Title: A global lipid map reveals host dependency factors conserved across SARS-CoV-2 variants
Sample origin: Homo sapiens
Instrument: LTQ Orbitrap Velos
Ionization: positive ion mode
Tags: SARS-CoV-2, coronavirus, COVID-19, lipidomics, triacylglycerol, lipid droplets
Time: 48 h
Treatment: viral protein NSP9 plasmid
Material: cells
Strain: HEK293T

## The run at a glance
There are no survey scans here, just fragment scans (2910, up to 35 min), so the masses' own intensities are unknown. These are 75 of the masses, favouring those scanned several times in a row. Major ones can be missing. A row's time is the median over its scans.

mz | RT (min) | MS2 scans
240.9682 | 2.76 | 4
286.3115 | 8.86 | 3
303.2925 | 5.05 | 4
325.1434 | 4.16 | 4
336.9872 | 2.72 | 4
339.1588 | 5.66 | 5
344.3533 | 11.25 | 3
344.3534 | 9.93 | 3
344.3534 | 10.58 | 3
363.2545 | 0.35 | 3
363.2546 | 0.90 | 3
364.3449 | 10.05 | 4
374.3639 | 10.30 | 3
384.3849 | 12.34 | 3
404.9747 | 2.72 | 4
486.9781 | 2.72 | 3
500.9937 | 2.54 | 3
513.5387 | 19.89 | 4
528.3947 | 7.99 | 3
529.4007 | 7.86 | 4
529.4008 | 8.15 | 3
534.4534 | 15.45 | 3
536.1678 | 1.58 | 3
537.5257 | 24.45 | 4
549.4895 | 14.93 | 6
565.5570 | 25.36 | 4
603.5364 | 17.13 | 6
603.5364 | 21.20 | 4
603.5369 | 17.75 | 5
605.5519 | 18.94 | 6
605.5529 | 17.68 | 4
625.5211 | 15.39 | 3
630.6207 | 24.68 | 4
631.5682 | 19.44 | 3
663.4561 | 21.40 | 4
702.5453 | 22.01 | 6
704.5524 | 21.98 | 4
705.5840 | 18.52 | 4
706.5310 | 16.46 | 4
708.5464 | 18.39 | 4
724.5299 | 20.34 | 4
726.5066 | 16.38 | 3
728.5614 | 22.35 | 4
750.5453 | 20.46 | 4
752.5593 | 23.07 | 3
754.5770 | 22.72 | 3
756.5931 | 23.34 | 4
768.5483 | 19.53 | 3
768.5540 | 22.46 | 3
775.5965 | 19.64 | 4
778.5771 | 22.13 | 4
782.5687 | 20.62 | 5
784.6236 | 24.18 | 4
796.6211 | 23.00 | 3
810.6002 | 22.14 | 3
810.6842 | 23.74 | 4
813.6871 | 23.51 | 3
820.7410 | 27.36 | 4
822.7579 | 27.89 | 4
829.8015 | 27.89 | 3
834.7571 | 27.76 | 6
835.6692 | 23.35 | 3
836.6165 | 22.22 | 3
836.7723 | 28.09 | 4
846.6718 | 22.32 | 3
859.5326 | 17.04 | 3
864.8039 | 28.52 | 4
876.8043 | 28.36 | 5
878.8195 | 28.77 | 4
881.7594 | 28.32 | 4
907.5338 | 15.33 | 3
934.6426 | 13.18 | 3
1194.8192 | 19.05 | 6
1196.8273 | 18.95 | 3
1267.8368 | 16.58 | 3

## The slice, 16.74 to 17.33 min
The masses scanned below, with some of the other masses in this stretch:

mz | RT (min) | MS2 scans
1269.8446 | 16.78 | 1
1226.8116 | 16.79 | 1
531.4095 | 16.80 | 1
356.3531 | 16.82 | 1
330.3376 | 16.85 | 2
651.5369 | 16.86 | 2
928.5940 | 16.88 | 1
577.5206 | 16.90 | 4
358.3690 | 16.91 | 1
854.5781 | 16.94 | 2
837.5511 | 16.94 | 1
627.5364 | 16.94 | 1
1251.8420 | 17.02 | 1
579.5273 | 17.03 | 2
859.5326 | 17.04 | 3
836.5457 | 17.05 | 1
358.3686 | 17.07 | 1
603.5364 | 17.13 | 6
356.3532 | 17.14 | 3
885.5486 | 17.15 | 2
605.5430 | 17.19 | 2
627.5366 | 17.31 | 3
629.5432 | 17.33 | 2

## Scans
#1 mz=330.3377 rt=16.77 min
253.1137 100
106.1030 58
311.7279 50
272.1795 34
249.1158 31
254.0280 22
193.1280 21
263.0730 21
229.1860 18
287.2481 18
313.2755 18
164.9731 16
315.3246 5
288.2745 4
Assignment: Tentative composition C20H44NO2+. Some main peaks are unassigned, so the spectrum may be mixed.

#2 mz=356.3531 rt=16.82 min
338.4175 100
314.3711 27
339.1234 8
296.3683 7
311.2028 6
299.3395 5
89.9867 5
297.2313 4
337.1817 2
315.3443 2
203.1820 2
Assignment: Ion formula C22H46NO2+; adduct and structure open. This scan alone may not settle the call. Some main peaks are unassigned, so the spectrum may be mixed.

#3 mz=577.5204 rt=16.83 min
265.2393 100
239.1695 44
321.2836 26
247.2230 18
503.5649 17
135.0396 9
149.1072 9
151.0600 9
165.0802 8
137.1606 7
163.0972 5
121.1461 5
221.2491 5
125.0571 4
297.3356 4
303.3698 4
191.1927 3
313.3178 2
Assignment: Tentative composition C37H69O4+. This scan alone may not settle the call. Some main peaks are unassigned, so the spectrum may be mixed.

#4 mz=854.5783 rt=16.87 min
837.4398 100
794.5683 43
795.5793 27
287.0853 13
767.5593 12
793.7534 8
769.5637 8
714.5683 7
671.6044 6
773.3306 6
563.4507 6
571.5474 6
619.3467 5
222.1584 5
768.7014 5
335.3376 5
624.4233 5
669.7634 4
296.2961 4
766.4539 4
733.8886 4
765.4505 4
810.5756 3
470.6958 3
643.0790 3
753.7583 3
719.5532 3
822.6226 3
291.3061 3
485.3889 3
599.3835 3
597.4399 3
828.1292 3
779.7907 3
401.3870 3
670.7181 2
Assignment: Tentative composition C43H85NO13P+. This scan alone may not settle the call.

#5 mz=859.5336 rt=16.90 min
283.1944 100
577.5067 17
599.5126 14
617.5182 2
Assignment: Tentative composition C43H81NaO13P+. This scan alone may not settle the call. Some main peaks are unassigned, so the spectrum may be mixed.

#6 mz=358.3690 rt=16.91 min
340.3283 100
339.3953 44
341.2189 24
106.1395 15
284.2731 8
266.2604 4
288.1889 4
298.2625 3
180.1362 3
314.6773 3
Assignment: Tentative composition C22H48NO2+. Some main peaks are unassigned, so the spectrum may be mixed.

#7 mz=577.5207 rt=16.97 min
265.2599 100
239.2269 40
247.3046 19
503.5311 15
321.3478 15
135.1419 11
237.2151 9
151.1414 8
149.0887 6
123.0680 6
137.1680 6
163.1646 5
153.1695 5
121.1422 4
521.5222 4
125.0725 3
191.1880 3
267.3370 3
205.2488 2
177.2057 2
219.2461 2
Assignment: Ion formula C37H69O4+; adduct and structure open. This scan alone may not settle the call. Some main peaks are unassigned, so the spectrum may be mixed.

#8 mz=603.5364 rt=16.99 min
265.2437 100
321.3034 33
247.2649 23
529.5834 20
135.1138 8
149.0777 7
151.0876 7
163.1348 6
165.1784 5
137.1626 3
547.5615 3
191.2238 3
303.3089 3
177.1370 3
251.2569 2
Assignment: Ion formula C39H71O4+; adduct and structure open. This scan alone may not settle the call. Some main peaks are unassigned, so the spectrum may be mixed.

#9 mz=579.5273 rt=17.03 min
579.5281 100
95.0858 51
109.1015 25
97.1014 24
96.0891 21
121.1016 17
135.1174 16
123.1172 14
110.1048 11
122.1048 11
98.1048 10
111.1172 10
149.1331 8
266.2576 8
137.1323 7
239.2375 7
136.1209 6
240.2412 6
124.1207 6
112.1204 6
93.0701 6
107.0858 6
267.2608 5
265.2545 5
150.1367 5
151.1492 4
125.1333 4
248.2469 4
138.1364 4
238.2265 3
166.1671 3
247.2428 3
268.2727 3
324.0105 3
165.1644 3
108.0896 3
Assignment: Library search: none. No confident formula. Low-mass fragments fit 165.1644 C12H21+, 149.1331 C11H17+, 135.1174 C10H15+, 125.1333 C9H17+, 123.1172 C9H15+, 121.1016 C9H13+, 111.1172 C8H15+, 109.1015 C8H13+, 107.0858 C8H11+, 97.1014 C7H13+, 95.0858 C7H11+, 93.0701 C7H9+.

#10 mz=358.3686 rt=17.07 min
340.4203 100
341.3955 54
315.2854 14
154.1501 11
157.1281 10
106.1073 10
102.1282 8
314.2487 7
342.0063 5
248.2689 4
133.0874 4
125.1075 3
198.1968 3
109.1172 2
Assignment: Ion formula C22H48NO2+; adduct and structure open. This scan alone may not settle the call.

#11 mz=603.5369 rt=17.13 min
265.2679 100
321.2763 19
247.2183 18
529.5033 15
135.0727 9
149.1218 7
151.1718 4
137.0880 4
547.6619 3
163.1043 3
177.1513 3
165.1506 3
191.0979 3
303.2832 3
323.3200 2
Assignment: Tentative composition C39H71O4+. This scan alone may not settle the call. Some main peaks are unassigned, so the spectrum may be mixed.

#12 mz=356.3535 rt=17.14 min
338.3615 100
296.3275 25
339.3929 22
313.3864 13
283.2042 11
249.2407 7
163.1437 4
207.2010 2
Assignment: Tentative composition C22H46NO2+. Some main peaks are unassigned, so the spectrum may be mixed.

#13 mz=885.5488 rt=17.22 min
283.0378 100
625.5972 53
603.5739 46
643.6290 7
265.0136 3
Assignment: Likely formula C45H83O13P ([M+Na]+, ion C45H83NaO13P+). This scan alone may not settle the call. Estimated probability 0.90.
Fragment ions: 603.5739 C40H75O3+

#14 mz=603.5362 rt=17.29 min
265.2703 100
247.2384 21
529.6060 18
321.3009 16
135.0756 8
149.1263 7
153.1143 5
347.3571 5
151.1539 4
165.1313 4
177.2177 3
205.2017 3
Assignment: Tentative composition C39H71O4+. Some main peaks are unassigned, so the spectrum may be mixed.

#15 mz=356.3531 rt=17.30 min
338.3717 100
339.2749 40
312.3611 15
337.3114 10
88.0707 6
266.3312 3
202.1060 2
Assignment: Tentative composition C22H46NO2+. Some main peaks are unassigned, so the spectrum may be mixed.

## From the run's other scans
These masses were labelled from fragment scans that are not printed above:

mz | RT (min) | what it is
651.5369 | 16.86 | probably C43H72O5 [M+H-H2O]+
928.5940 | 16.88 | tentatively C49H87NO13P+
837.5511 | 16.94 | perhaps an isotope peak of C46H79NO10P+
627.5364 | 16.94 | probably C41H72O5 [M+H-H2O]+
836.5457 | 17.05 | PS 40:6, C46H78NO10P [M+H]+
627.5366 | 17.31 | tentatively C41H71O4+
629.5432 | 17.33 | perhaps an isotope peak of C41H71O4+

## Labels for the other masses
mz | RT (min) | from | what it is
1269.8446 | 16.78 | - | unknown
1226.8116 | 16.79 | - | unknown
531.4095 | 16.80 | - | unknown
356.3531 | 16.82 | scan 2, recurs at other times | probably C22H46NO2+ (the spectrum may be mixed) (perhaps background, or a peak's tail)
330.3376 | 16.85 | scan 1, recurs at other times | tentatively C20H44NO2+ (the spectrum may be mixed) (perhaps background, or a peak's tail)
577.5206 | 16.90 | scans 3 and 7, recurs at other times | tentatively C37H69O4+ (the spectrum may be mixed) (perhaps background, or a peak's tail)
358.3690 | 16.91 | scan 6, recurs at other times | tentatively C22H48NO2+ (the spectrum may be mixed) (perhaps background, or a peak's tail)
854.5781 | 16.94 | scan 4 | tentatively C43H85NO13P+
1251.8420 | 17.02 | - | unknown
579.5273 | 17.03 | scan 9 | unknown
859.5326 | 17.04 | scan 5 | tentatively C43H81NaO13P+ (the spectrum may be mixed)
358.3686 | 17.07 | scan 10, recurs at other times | probably C22H48NO2+ (perhaps background, or a peak's tail)
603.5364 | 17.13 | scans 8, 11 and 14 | probably C39H71O4+ (the spectrum may be mixed)
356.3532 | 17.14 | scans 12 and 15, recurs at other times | tentatively C22H46NO2+ (the spectrum may be mixed) (perhaps background, or a peak's tail)
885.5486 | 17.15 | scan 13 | probably C45H83O13P [M+Na]+
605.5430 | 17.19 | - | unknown